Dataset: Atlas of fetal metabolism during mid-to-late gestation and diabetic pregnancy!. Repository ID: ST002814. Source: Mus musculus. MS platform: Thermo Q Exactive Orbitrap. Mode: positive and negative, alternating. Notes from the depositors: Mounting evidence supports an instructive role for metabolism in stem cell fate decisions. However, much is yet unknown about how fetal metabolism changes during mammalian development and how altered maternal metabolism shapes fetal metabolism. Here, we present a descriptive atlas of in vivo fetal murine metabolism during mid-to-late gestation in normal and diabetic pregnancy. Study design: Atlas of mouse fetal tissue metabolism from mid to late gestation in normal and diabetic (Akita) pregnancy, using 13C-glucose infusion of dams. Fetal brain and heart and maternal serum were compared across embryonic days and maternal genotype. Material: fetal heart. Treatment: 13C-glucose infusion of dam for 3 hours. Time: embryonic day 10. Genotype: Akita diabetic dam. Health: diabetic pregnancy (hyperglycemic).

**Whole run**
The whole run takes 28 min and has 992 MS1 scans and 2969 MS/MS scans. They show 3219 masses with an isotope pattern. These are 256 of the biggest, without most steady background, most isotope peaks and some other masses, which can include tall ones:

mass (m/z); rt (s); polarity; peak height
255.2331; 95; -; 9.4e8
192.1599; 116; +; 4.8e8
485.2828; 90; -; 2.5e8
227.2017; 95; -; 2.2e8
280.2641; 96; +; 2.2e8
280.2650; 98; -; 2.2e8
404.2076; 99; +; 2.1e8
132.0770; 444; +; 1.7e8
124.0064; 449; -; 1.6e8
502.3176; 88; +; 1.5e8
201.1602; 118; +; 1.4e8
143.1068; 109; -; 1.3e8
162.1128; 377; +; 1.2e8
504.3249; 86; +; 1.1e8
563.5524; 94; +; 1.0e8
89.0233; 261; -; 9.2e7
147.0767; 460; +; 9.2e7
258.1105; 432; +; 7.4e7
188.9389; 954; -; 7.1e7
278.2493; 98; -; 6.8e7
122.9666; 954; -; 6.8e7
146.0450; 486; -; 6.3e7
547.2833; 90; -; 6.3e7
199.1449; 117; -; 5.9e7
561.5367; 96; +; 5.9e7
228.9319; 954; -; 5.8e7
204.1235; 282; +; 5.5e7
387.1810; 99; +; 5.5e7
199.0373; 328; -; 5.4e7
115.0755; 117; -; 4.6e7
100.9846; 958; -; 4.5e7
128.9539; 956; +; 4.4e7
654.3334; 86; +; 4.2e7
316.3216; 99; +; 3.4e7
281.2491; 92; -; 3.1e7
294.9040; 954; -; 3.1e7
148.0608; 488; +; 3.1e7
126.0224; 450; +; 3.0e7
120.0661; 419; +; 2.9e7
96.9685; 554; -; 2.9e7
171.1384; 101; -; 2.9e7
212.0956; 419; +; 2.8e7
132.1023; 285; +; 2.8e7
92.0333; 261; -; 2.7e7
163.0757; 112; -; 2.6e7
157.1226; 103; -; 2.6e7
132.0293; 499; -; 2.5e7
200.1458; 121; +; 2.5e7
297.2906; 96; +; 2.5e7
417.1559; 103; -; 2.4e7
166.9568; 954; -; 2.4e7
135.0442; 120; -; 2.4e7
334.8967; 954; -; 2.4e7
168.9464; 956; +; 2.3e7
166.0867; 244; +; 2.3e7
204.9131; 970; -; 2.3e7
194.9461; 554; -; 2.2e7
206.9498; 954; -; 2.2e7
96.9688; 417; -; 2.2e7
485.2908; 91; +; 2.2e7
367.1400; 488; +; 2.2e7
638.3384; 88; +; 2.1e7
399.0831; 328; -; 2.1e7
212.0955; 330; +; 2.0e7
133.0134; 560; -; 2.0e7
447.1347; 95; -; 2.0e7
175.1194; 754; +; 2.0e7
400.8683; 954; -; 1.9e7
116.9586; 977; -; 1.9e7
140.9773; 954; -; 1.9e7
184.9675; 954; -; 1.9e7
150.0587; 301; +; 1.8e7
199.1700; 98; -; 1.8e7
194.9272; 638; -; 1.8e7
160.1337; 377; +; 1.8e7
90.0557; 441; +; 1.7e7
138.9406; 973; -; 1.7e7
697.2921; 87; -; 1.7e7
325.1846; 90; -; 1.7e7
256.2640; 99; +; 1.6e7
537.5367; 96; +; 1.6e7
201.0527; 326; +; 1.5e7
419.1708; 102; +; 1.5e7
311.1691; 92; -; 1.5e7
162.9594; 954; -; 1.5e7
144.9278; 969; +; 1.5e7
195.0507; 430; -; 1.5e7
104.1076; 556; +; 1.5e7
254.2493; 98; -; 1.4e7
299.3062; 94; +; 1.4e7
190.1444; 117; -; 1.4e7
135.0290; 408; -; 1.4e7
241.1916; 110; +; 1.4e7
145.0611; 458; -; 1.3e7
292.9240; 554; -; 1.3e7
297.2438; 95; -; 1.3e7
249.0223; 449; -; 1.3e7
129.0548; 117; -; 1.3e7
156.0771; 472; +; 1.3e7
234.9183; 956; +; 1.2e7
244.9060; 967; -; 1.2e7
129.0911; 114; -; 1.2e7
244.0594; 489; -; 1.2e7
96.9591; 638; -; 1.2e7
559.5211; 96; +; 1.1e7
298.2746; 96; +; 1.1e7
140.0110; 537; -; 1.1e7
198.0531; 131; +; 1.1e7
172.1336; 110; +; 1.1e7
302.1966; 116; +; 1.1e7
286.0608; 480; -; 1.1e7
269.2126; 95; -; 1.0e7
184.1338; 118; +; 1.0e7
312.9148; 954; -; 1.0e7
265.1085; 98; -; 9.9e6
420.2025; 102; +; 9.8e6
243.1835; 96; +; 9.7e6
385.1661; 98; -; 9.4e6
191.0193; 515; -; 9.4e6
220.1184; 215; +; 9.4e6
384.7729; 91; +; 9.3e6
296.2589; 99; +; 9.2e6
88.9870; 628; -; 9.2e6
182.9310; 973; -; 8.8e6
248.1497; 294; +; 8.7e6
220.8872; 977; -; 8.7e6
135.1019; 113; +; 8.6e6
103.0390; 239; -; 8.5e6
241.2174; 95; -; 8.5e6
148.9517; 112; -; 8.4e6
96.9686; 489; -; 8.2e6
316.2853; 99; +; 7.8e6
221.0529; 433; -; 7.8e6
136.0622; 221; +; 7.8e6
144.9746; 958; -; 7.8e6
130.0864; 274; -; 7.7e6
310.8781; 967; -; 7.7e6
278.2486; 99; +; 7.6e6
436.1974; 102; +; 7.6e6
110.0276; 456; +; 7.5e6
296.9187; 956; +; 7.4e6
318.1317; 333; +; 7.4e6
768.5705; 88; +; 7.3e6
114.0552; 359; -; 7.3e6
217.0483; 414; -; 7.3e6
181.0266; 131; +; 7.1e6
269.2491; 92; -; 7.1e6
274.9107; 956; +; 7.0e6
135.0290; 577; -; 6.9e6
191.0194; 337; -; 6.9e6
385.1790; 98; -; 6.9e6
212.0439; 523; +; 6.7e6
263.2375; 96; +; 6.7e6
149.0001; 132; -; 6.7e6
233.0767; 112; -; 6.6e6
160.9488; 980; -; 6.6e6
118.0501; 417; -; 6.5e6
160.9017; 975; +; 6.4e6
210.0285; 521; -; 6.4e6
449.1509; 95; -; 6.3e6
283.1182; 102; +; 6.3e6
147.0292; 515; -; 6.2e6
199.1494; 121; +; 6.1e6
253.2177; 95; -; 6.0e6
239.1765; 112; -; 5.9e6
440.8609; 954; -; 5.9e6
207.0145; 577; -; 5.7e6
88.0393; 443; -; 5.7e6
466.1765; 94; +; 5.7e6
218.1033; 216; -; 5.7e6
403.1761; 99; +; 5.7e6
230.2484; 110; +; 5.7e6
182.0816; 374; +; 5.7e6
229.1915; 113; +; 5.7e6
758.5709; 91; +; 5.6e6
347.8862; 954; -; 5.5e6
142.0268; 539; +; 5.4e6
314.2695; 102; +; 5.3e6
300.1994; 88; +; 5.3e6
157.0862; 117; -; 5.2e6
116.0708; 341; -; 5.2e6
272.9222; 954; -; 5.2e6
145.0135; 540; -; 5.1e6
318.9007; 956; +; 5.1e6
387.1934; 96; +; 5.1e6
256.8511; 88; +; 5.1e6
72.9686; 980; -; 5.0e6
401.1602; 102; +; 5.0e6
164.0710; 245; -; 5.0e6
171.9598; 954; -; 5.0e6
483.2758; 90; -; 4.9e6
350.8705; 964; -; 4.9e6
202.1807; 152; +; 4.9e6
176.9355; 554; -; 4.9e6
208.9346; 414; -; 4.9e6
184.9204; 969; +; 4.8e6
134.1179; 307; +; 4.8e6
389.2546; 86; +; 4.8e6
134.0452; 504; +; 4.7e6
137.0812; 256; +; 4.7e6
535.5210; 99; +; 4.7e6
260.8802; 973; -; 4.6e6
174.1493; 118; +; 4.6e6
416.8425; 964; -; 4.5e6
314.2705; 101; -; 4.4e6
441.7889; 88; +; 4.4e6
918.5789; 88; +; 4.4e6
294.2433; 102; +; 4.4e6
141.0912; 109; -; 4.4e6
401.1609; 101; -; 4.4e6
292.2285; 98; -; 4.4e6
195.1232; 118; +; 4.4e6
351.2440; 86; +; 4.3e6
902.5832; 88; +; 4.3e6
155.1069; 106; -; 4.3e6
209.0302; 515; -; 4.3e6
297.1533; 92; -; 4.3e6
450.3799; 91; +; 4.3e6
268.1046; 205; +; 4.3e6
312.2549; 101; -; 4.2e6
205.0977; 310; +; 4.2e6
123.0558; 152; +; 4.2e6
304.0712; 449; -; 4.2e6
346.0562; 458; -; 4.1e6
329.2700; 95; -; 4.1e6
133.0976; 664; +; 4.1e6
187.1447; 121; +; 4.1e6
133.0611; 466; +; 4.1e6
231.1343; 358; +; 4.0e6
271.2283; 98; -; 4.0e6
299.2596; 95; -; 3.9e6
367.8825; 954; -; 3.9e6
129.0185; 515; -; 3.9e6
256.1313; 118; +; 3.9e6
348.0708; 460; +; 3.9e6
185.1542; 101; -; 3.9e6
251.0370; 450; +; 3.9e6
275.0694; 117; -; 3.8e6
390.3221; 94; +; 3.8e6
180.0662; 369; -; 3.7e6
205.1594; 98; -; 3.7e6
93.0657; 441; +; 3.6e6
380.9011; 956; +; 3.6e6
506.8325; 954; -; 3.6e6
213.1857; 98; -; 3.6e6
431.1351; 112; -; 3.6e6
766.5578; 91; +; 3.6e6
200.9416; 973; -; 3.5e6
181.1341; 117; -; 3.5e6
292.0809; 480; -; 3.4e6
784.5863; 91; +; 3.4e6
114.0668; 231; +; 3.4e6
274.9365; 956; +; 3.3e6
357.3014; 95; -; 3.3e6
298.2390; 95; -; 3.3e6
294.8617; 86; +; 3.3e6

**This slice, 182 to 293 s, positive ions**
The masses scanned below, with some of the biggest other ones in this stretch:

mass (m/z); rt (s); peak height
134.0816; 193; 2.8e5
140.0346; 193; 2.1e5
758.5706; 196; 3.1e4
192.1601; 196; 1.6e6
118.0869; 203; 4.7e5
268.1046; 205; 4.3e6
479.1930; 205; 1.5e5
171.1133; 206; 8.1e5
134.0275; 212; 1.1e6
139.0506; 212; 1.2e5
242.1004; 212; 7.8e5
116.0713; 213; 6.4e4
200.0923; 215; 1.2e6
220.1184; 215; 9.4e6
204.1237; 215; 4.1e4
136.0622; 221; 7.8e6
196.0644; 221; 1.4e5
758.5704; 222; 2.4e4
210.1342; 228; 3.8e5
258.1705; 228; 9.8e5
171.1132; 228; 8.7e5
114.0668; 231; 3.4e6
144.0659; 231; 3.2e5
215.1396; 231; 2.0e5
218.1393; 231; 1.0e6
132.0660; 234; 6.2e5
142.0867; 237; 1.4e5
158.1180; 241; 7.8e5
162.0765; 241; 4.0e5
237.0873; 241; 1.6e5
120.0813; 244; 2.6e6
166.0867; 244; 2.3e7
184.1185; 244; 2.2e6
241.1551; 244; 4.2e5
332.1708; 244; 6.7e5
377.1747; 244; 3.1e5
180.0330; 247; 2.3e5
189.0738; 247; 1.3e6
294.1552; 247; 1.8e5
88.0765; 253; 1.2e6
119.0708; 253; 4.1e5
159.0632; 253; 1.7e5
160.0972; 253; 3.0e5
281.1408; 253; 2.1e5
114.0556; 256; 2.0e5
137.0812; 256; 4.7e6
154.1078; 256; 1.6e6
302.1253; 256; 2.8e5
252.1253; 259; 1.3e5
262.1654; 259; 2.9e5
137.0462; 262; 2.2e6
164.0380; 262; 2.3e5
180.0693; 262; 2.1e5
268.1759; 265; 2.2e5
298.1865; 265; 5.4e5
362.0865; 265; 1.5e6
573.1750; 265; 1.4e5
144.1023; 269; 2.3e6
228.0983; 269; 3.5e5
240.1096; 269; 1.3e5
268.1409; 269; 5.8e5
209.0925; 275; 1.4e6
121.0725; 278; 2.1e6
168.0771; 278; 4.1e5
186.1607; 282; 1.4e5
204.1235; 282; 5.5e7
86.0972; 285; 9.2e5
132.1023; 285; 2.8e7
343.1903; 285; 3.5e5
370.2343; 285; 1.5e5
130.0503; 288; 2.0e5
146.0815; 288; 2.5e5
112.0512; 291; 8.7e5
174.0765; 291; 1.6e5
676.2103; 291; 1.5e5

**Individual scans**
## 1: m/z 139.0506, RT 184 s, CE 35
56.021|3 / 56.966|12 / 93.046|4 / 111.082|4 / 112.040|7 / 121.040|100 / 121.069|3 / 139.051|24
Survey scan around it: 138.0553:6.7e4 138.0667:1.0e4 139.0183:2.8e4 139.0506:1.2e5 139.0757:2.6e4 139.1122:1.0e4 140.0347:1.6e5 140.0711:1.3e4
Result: [M+H]+ of C6H6N2O2, probably Urocanic acid, O=C(O)C=Cc1cnc[nH]1. (p = 0.84). Likely class: Azoles.
Assigned peaks:
  112.040 C5H6NO2+
  121.040 C6H5N2O+
  139.051 C6H7N2O2+ precursor
Ranked candidates for C6H6N2O2 [M+H]+:
  Urocanic acid, O=C(O)C=Cc1cnc[nH]1 0.84
  not listed 0.16

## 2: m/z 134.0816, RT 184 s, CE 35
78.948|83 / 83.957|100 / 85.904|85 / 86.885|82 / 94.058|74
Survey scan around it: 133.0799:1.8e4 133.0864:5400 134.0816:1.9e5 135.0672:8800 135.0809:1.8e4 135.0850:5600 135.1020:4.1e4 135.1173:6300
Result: Tentative composition C5H12NO3+. Some main peaks are unassigned, so the spectrum may be mixed.

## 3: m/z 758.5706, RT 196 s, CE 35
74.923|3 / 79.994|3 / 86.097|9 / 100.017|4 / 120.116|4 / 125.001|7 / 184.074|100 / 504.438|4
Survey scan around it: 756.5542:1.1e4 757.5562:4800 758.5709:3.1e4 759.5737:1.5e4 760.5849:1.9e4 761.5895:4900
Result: Lipid: PC 34:2 (C42H80NO8P, [M+H]+). Sum composition; the individual chains are not resolved.
Assigned peaks:
  86.097 C5H12N+
  125.001 C2H6O4P+
  184.074 C5H15NO4P+

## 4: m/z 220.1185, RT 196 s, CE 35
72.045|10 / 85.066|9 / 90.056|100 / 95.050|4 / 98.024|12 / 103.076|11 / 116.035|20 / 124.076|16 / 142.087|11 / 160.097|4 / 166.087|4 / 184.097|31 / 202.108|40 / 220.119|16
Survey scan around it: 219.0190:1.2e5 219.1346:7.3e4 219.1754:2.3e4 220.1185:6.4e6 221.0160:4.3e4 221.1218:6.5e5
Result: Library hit: pantothenic acid; C9H17NO5; [M+H]+; CC(C)(CO)C(O)C(=O)NCCC(=O)O. (Organooxygen compounds).
Assigned peaks:
  72.045 C3H6NO+
  85.066 C5H9O+
  90.056 C3H8NO2+
  95.050 C6H7O+
  98.024 C4H4NO2+
  103.076 C5H11O2+ (piece *C(O)C(C)(C)CO)
  116.035 C4H6NO3+ (piece *C(=O)NCCC(=O)O)
  124.076 C7H10NO+
  142.087 C7H12NO2+
  160.097 C7H14NO3+ (piece *CNC(=O)C(O)C(C)(C)CO)
  166.087 C9H12NO2+
  184.097 C9H14NO3+
  202.108 C9H16NO4+
  220.119 C9H18NO5+ precursor

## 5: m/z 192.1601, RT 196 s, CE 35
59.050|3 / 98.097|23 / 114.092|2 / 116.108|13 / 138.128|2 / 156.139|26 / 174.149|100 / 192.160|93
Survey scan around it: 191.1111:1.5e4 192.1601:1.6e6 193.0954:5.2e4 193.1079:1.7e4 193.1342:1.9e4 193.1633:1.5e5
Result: Level 2: Triisopropanolamine | C9H21NO3 | [M+H]+ | CC(O)CN(CC(C)O)CC(C)O.
Assigned peaks:
  59.050 C3H7O+
  98.097 C6H12N+
  114.092 C6H12NO+
  116.108 C6H14NO+
  138.128 C9H16N+
  156.139 C9H18NO+
  174.149 C9H20NO2+
  192.160 C9H22NO3+ precursor

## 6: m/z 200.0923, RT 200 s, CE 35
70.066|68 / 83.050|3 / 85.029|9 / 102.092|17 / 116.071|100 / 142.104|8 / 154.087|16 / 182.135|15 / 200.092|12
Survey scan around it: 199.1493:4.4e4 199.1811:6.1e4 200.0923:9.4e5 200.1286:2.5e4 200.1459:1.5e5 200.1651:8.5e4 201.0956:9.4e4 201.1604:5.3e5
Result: Likely formula C9H13NO4 ([M+H]+, ion C9H14NO4+). (p = 0.98). Likely class: Carboxylic acids and derivatives.
Assigned peaks:
  70.066 C4H8N+
  85.029 C4H5O2+
  102.092 C5H12NO+
  116.071 C5H10NO2+
  154.087 C8H12NO2+
  200.092 C9H14NO4+ precursor
Ranked candidates for C9H13NO4 [M+H]+:
  1-(3-oxobutanoyl)pyrrolidine-2-carboxylic acid, CC(=O)CC(=O)N1CCCC1C(=O)O (in silico) 0.14
  1-(4-oxobutanoyl)pyrrolidine-2-carboxylic acid, O=CCCC(=O)N1CCCC1C(=O)O 0.06
  (2-oxo-2-pyrrolidin-2-ylacetyl) propanoate, CCC(=O)OC(=O)C(=O)C1CCCN1 0.06
  not listed 0.74

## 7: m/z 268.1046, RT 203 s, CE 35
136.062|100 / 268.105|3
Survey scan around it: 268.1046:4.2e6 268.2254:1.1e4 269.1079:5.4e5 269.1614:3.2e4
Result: Ion formula C10H14N5O4+; adduct and structure open. (p = 1.00).
Assigned peaks:
  136.062 C5H6N5+
  268.105 C10H14N5O4+ precursor
Ranked candidates for C10H13N5O4 [M+H]+:
  Adenosine, Nc1ncnc2c1ncn2C1OC(CO)C(O)C1O 0.27
  2-(hydroxymethyl)-5-(2-imino-1H-purin-9-yl)oxolane-3,4-diol, N=c1nc2c(c[nH]1)ncn2C1OC(CO)C(O)C1O 0.05
  not listed 0.68

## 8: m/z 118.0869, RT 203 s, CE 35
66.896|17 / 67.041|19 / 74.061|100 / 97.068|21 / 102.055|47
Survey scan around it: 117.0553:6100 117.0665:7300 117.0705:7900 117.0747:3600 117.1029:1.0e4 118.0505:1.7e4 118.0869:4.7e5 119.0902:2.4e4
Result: Ion formula C5H12NO2+; adduct and structure open. (p = 0.98).
Assigned peaks:
  74.061 C3H8NO+
  102.055 C4H8NO2+

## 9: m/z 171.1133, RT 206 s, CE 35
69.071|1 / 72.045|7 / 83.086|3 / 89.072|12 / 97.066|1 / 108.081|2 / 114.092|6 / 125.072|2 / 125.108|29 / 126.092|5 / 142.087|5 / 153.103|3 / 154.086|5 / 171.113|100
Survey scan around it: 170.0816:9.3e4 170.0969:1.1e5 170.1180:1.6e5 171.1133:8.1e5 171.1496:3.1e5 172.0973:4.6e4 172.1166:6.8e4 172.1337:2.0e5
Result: Ion formula C8H15N2O2+; adduct and structure open. (p = 0.99).
Assigned peaks:
  72.045 C3H6NO+
  83.086 C6H11+
  89.072 C3H9N2O+
  108.081 C7H10N+
  114.092 C6H12NO+
  125.072 C6H9N2O+
  125.108 C7H13N2+
  126.092 C7H12NO+
  142.087 C7H12NO2+
  153.103 C8H13N2O+
  154.086 C8H12NO2+
  171.113 C8H15N2O2+ precursor
Ranked candidates for C8H14N2O2 [M+H]+:
  1,5-diazecane-2,6-dione, O=C1CCCCNC(=O)CCN1 0.10
  not listed 0.90

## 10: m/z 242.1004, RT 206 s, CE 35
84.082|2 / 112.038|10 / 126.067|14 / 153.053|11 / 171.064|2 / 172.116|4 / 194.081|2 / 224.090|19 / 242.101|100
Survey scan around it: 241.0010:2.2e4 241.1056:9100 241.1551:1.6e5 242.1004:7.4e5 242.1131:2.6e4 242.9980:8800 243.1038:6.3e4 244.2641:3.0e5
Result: Appears at about the same time as scan 4, and the two masses fit one molecule, C9H17NO5, as [M+H]+ there and [M+Na]+ here. Tentatively pantothenic acid, CC(C)(CO)C(O)C(=O)NCCC(=O)O (C9H17NO5, [M+Na]+). (p = 0.68). Likely class: Organooxygen compounds.
Assigned peaks:
  84.082 C5H10N+
  112.038 C3H7NNaO2+
  153.053 C6H10NaO3+
  171.064 C6H12NaO4+
  194.081 C8H13NNaO3+
  224.090 C9H15NNaO4+
  242.101 C9H17NNaO5+ precursor
Ranked candidates for C9H17NO5 [M+Na]+:
  pantothenic acid, CC(C)(CO)C(O)C(=O)NCCC(=O)O 0.68
  CC(C)(CO)C(O)C(=O)OCCC(N)=O 0.05
  3-[(2,4-dihydroxy-4-methylpentanoyl)amino]propanoic acid, CC(C)(O)CC(O)C(=O)NCCC(=O)O 0.04
  not listed 0.23

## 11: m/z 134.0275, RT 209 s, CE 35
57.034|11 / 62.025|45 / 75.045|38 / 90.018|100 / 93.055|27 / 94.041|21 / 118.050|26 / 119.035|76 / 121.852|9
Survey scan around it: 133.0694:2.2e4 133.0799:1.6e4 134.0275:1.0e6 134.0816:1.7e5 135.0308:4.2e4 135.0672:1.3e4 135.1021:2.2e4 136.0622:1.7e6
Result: Tentative composition C4H8NO2S+. A better scan would help confirm this. Some main peaks are unassigned, so the spectrum may be mixed.

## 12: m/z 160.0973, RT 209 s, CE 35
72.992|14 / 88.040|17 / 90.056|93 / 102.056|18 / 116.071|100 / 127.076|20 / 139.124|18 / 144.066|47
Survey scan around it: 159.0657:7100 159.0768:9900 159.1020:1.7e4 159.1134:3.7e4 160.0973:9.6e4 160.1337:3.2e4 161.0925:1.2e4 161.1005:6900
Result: Likely formula C7H13NO3 ([M+H]+, ion C7H14NO3+). (p = 0.80).
Assigned peaks:
  72.992 C2HO3+
  88.040 C3H6NO2+
  90.056 C3H8NO2+
  102.056 C4H8NO2+
  116.071 C5H10NO2+
  144.066 C6H10NO3+

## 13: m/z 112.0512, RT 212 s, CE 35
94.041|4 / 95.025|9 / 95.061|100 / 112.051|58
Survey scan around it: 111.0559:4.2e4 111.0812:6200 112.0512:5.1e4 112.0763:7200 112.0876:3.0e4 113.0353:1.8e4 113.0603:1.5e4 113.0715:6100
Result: Ion formula C4H6N3O+; adduct and structure open. A better scan would help confirm this. Some main peaks are unassigned, so the spectrum may be mixed.

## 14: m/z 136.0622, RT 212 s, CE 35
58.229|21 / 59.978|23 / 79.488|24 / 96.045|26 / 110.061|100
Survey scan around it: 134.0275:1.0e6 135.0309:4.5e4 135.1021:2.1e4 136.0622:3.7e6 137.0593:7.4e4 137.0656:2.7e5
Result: Tentative composition C5H6N5+. Some main peaks are unassigned, so the spectrum may be mixed.

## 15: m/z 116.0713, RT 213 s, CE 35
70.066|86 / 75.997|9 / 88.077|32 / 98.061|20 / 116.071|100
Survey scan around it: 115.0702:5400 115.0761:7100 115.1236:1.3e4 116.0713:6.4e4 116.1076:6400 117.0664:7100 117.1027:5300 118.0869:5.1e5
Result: Ion formula C5H10NO2+; adduct and structure open. (p = 0.99). Likely class: Carboxylic acids and derivatives.
Assigned peaks:
  70.066 C4H8N+
  88.077 C4H10NO+
  98.061 C5H8NO+
  116.071 C5H10NO2+ precursor
Ranked candidates for C5H11NO3 [M+H-H2O]+:
  N-Methylthreonine, CNC(C(=O)O)C(C)O 0.07
  N-Lactoyl ethanolamine, CC(O)C(=O)NCCO 0.05
  not listed 0.88

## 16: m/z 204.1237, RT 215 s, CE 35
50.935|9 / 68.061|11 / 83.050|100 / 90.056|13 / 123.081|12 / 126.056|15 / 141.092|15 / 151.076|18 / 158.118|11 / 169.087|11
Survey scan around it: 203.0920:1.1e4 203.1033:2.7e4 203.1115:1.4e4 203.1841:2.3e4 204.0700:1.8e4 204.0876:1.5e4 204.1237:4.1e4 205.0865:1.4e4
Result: Ion formula C9H18NO4+; adduct and structure open. (p = 0.95).
Assigned peaks:
  83.050 C5H7O+
  90.056 C3H8NO2+
  123.081 C8H11O+
  126.056 C6H8NO2+
  141.092 C8H13O2+
  151.076 C9H11O2+
  158.118 C8H16NO2+
  169.087 C9H13O3+

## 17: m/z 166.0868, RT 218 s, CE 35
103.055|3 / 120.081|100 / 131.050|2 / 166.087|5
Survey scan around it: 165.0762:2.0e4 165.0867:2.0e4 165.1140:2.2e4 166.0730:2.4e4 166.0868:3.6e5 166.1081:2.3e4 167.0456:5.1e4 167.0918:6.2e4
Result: [M+H]+, C9H11NO2, NC(Cc1ccccc1)C(=O)O, Phenylalanine [level 2]. (Carboxylic acids and derivatives).
Assigned peaks:
  103.055 C8H7+
  120.081 C8H10N+
  131.050 C9H7O+
  166.087 C9H12NO2+ precursor

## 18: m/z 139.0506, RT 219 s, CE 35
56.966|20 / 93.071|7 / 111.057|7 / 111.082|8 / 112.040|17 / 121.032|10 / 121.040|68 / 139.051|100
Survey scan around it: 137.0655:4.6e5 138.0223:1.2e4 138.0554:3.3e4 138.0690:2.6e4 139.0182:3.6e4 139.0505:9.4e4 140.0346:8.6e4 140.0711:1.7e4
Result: Likely formula C6H6N2O2 ([M+H]+, ion C6H7N2O2+). (p = 0.92).
Assigned peaks:
  111.057 C5H7N2O+
  112.040 C5H6NO2+
  121.040 C6H5N2O+
  139.051 C6H7N2O2+ precursor
Ranked candidates for C6H6N2O2 [M+H]+:
  Urocanic acid, O=C(O)C=Cc1cnc[nH]1 0.46
  2-aminonicotinic acid, Nc1ncccc1C(=O)O 0.08
  not listed 0.46

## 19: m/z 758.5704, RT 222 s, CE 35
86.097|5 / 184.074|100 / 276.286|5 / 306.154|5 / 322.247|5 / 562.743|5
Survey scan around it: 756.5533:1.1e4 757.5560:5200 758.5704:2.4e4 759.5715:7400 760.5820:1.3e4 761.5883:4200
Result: Fragments are those of a phosphatidylcholine. Mass fits PC 34:2, C42H80NO8P, as [M+H]+. Sum composition; the individual chains are not resolved.
Assigned peaks:
  86.097 C5H12N+
  184.074 C5H15NO4P+

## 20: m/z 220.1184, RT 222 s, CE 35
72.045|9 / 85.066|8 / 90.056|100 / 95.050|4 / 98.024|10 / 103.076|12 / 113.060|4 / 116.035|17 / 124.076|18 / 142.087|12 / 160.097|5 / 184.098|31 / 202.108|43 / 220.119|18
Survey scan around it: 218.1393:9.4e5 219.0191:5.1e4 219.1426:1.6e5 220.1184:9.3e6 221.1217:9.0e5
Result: [M+H]+, C9H17NO5, CC(C)(CO)C(O)C(=O)NCCC(=O)O, pantothenic acid [level 2]. Belongs to Organooxygen compounds.
Assigned peaks:
  72.045 C3H6NO+
  85.066 C5H9O+
  90.056 C3H8NO2+
  95.050 C6H7O+
  98.024 C4H4NO2+
  103.076 C5H11O2+ (piece *C(O)C(C)(C)CO)
  113.060 C6H9O2+
  116.035 C4H6NO3+ (piece *C(=O)NCCC(=O)O)
  124.076 C7H10NO+
  142.087 C7H12NO2+
  160.097 C7H14NO3+ (piece *CNC(=O)C(O)C(C)(C)CO)
  184.098 C9H14NO3+
  202.108 C9H16NO4+
  220.119 C9H18NO5+ precursor

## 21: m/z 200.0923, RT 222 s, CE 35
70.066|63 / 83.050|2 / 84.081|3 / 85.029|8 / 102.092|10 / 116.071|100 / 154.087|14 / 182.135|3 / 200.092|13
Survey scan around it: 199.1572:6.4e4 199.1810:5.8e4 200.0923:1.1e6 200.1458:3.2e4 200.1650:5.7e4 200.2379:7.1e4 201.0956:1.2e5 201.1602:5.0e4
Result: Likely formula C9H13NO4 ([M+H]+, ion C9H14NO4+). (p = 0.98). Likely class: Carboxylic acids and derivatives.
Assigned peaks:
  70.066 C4H8N+
  85.029 C4H5O2+
  102.092 C5H12NO+
  116.071 C5H10NO2+
  154.087 C8H12NO2+
  200.092 C9H14NO4+ precursor
Ranked candidates for C9H13NO4 [M+H]+:
  1-(3-oxobutanoyl)pyrrolidine-2-carboxylic acid, CC(=O)CC(=O)N1CCCC1C(=O)O (in silico) 0.14
  1-(4-oxobutanoyl)pyrrolidine-2-carboxylic acid, O=CCCC(=O)N1CCCC1C(=O)O 0.06
  (2-oxo-2-pyrrolidin-2-ylacetyl) propanoate, CCC(=O)OC(=O)C(=O)C1CCCN1 0.06
  not listed 0.74

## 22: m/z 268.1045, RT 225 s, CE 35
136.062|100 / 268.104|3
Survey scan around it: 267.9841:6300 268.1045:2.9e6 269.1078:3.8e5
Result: Likely formula C10H13N5O4 ([M+H]+, ion C10H14N5O4+). (p = 0.72).
Assigned peaks:
  136.062 C5H6N5+
  268.104 C10H14N5O4+ precursor
Ranked candidates for C10H13N5O4 [M+H]+:
  Adenosine, Nc1ncnc2c1ncn2C1OC(CO)C(O)C1O 0.27
  2-(hydroxymethyl)-5-(2-imino-1H-purin-9-yl)oxolane-3,4-diol, N=c1nc2c(c[nH]1)ncn2C1OC(CO)C(O)C1O 0.05
  not listed 0.68

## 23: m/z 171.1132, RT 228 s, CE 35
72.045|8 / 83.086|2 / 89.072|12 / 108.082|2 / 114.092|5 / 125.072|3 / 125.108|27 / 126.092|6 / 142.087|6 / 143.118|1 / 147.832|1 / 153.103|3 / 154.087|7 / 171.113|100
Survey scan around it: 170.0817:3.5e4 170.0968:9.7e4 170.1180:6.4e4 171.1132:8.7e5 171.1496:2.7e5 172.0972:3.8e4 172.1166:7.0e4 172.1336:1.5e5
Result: Ion formula C8H15N2O2+; adduct and structure open. (p = 0.99).
Assigned peaks:
  72.045 C3H6NO+
  83.086 C6H11+
  89.072 C3H9N2O+
  108.082 C7H10N+
  114.092 C6H12NO+
  125.072 C6H9N2O+
  125.108 C7H13N2+
  126.092 C7H12NO+
  142.087 C7H12NO2+
  153.103 C8H13N2O+
  154.087 C8H12NO2+
  171.113 C8H15N2O2+ precursor
Ranked candidates for C8H14N2O2 [M+H]+:
  1,5-diazecane-2,6-dione, O=C1CCCCNC(=O)CCN1 0.10
  not listed 0.90

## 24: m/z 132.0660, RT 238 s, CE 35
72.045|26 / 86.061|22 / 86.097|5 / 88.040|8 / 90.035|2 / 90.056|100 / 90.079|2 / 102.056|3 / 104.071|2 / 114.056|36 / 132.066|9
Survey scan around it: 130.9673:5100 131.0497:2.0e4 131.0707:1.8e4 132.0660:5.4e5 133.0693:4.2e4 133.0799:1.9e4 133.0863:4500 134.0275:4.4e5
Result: Likely formula C5H9NO3 ([M+H]+, ion C5H10NO3+). (p = 1.00). Likely class: Carboxylic acids and derivatives.
Assigned peaks:
  72.045 C3H6NO+
  86.061 C4H8NO+
  88.040 C3H6NO2+
  90.056 C3H8NO2+
  114.056 C5H8NO2+
  132.066 C5H10NO3+ precursor
Ranked candidates for C5H9NO3 [M+H]+:
  N-Acetyl-beta-alanine, CC(=O)NCCC(=O)O 0.43
  N-acetylalanine, CC(=O)NC(C)C(=O)O 0.14
  not listed 0.43

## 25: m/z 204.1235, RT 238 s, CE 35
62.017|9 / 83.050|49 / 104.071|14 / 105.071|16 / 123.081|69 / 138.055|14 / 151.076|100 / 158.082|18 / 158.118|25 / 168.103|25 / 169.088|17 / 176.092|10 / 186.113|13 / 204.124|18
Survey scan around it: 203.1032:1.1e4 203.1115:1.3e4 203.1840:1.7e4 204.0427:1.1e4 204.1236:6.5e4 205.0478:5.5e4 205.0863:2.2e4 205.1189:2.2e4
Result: Ion formula C9H18NO4+; adduct and structure open. (p = 0.96).
Assigned peaks:
  83.050 C5H7O+
  104.071 C4H10NO2+
  105.071 C8H9+
  123.081 C8H11O+
  138.055 C7H8NO2+
  151.076 C9H11O2+
  158.082 C7H12NO3+
  158.118 C8H16NO2+
  168.103 C9H14NO2+
  176.092 C7H14NO4+
  186.113 C9H16NO3+
  204.124 C9H18NO4+ precursor

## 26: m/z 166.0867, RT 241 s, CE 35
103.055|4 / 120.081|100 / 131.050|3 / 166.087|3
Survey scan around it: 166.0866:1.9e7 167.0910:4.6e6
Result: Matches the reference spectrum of Phenylalanine. Formula C9H11NO2, ion [M+H]+, structure NC(Cc1ccccc1)C(=O)O. Compound class: Organic acids and derivatives > Carboxylic acids and derivatives.
Assigned peaks:
  103.055 C8H7+
  120.081 C8H10N+
  131.050 C9H7O+
  166.087 C9H12NO2+ precursor

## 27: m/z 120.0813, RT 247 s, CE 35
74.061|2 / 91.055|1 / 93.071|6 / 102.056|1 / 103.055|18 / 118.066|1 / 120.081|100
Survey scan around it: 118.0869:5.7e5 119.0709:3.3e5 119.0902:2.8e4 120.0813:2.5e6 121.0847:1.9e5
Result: This mass peaks at the same time as that of scan 17, which has this ion among its fragments, so it may be a piece formed before the scan. From this scan alone: Ion formula C8H10N+; adduct and structure open. (p = 1.00).
Assigned peaks:
  91.055 C7H7+
  93.071 C7H9+
  103.055 C8H7+
  120.081 C8H10N+ precursor

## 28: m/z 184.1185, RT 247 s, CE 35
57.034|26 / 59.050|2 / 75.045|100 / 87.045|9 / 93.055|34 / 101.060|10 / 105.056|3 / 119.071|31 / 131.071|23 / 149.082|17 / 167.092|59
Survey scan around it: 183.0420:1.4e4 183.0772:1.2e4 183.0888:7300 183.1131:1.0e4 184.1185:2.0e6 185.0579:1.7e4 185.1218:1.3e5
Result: Likely formula C6H14O5 ([M+NH4]+, ion C6H18NO5+). (p = 1.00). Likely class: Glycerolipids.
Assigned peaks:
  57.034 C3H5O+
  75.045 C3H7O2+
  87.045 C4H7O2+
  93.055 C3H9O3+
  101.060 C5H9O2+
  119.071 C5H11O3+
  131.071 C6H11O3+
  149.082 C6H13O4+
  167.092 C6H15O5+
Ranked candidates for C6H14O5 [M+NH4]+:
  Diglycerol, OCC(O)COCC(O)CO 0.48
  not listed 0.52

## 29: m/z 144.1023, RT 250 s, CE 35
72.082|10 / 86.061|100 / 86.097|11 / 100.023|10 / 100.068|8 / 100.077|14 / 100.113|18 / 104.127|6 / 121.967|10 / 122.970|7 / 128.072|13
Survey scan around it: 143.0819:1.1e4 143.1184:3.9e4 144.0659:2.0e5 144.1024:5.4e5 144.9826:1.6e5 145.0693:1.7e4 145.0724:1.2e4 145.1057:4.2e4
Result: Ion formula C7H14NO2+; adduct and structure open. (p = 0.90).
Assigned peaks:
  72.082 C4H10N+
  86.061 C4H8NO+
  86.097 C5H12N+
  100.077 C5H10NO+
  100.113 C6H14N+
  128.072 C6H10NO2+

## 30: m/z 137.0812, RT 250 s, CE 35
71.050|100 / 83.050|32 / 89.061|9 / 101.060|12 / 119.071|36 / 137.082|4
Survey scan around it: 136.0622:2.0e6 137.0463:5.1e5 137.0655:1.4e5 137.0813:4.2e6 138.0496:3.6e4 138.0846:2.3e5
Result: Ion formula C5H13O4+; adduct and structure open. (p = 1.00). Likely class: Organooxygen compounds.
Assigned peaks:
  71.050 C4H7O+
  83.050 C5H7O+
  89.061 C4H9O2+
  101.060 C5H9O2+
  119.071 C5H11O3+
  137.082 C5H13O4+ precursor

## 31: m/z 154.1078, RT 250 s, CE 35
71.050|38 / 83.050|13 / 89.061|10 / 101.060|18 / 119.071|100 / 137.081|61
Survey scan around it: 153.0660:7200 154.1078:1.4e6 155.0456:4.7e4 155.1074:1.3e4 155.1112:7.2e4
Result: Appears at about the same time as scan 30, and the two masses fit one molecule, C5H12O4, as [M+H]+ there and [M+NH4]+ here. [M+NH4]+ of C5H12O4, probably Pentaerythritol, OCC(CO)(CO)CO. (p = 0.74). Likely class: Organooxygen compounds.
Assigned peaks:
  71.050 C4H7O+
  83.050 C5H7O+
  89.061 C4H9O2+
  101.060 C5H9O2+
  119.071 C5H11O3+
  137.081 C5H13O4+
Ranked candidates for C5H12O4 [M+NH4]+:
  Pentaerythritol, OCC(CO)(CO)CO 0.74
  2-Methylerythritol, CC(O)(CO)C(O)CO 0.03
  not listed 0.23

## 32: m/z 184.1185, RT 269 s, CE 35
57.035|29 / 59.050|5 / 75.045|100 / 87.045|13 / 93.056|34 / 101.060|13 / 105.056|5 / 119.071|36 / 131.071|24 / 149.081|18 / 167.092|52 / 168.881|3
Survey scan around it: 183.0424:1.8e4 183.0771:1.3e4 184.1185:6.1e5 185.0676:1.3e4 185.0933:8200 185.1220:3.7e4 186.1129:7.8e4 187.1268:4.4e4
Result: Likely formula C6H14O5 ([M+NH4]+, ion C6H18NO5+). (p = 1.00). Likely class: Glycerolipids.
Assigned peaks:
  57.035 C3H5O+
  59.050 C3H7O+
  75.045 C3H7O2+
  87.045 C4H7O2+
  93.056 C3H9O3+
  101.060 C5H9O2+
  105.056 C4H9O3+
  119.071 C5H11O3+
  131.071 C6H11O3+
  149.081 C6H13O4+
  167.092 C6H15O5+
Ranked candidates for C6H14O5 [M+NH4]+:
  Diglycerol, OCC(O)COCC(O)CO 0.48
  not listed 0.52

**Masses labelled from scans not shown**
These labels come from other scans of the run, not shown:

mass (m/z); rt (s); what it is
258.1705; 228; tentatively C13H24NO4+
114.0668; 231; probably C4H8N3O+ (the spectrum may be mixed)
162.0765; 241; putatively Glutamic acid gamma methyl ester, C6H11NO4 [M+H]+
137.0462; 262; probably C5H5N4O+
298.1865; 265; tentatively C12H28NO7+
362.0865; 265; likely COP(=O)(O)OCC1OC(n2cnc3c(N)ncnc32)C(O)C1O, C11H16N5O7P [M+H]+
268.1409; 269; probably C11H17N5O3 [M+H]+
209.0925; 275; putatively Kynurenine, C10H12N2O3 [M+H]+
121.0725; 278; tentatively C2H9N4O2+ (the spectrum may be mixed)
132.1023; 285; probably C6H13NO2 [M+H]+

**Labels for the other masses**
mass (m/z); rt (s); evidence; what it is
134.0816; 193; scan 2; tentatively C5H12NO3+ (the spectrum may be mixed)
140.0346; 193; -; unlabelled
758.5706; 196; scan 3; PC 34:2, C42H80NO8P [M+H]+
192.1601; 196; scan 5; putatively Triisopropanolamine, C9H21NO3 [M+H]+, usually a lab contaminant
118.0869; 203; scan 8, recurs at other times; C5H12NO2+ (perhaps background, or a peak's tail)
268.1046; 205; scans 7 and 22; probably C10H13N5O4 [M+H]+
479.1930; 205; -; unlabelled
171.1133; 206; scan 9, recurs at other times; C8H15N2O2+ (perhaps background, or a peak's tail)
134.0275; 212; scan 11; tentatively C4H8NO2S+ (the spectrum may be mixed)
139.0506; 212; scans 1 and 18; likely Urocanic acid, C6H6N2O2 [M+H]+
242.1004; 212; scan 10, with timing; probably [M+Na]+ of the molecule that gives 220.1184 (putatively pantothenic acid)
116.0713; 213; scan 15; C5H10NO2+
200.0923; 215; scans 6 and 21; probably C9H13NO4 [M+H]+
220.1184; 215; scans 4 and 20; putatively pantothenic acid, C9H17NO5 [M+H]+
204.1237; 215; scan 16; C9H18NO4+
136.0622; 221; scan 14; tentatively C5H6N5+ (the spectrum may be mixed)
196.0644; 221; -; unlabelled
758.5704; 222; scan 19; PC 34:2, C42H80NO8P [M+H]+
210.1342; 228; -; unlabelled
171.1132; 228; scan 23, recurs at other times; C8H15N2O2+ (perhaps background, or a peak's tail)
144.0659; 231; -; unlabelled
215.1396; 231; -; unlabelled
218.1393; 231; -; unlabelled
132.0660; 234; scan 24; probably C5H9NO3 [M+H]+
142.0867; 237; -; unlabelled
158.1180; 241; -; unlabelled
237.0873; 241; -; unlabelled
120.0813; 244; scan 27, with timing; C8H10N+, probably an in-source fragment of the molecule that gives 166.0867 (putatively Phenylalanine)
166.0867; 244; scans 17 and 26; putatively Phenylalanine, C9H11NO2 [M+H]+
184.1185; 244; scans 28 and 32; probably C6H14O5 [M+NH4]+
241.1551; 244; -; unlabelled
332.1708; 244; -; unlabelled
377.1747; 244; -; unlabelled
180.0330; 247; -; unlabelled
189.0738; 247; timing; probably [M+Na]+ of the molecule that gives 184.1185 (C6H14O5)
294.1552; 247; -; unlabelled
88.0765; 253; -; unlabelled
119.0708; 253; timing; probably [M+H-H2O]+ of the molecule that gives 154.1078 (likely Pentaerythritol)
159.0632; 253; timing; probably [M+Na]+ of the molecule that gives 154.1078 (likely Pentaerythritol)
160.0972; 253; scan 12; probably C7H13NO3 [M+H]+
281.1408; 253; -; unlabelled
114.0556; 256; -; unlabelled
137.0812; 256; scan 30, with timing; probably [M+H]+ of the molecule that gives 154.1078 (likely Pentaerythritol)
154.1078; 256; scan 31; likely Pentaerythritol, C5H12O4 [M+NH4]+
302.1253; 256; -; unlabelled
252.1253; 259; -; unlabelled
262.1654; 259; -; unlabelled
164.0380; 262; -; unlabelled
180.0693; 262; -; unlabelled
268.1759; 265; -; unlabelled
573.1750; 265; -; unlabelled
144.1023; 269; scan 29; C7H14NO2+
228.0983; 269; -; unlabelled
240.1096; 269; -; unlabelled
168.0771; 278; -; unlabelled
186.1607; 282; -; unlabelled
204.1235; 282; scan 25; C9H18NO4+
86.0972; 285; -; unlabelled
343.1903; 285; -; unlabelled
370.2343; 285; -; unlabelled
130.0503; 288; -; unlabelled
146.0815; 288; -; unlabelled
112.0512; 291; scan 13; probably C4H6N3O+ (the spectrum may be mixed)
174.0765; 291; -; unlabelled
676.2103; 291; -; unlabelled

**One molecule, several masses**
- At 215 s, 2 masses probably come from one molecule, putatively pantothenic acid (C9H17NO5): 220.1184 [M+H]+ and 242.1004 [M+Na]+.
- At 244 s, 2 masses probably come from one molecule, putatively Phenylalanine (C9H11NO2): 166.0867 [M+H]+ and 120.0813 fragment.
- At 244 s, 2 masses probably come from one molecule, C6H14O5: 184.1185 [M+NH4]+ and 189.0738 [M+Na]+.
- At 256 s, 4 masses probably come from one molecule, likely Pentaerythritol (C5H12O4): 154.1078 [M+NH4]+, 137.0812 [M+H]+, 159.0632 [M+Na]+ and 119.0708 [M+H-H2O]+.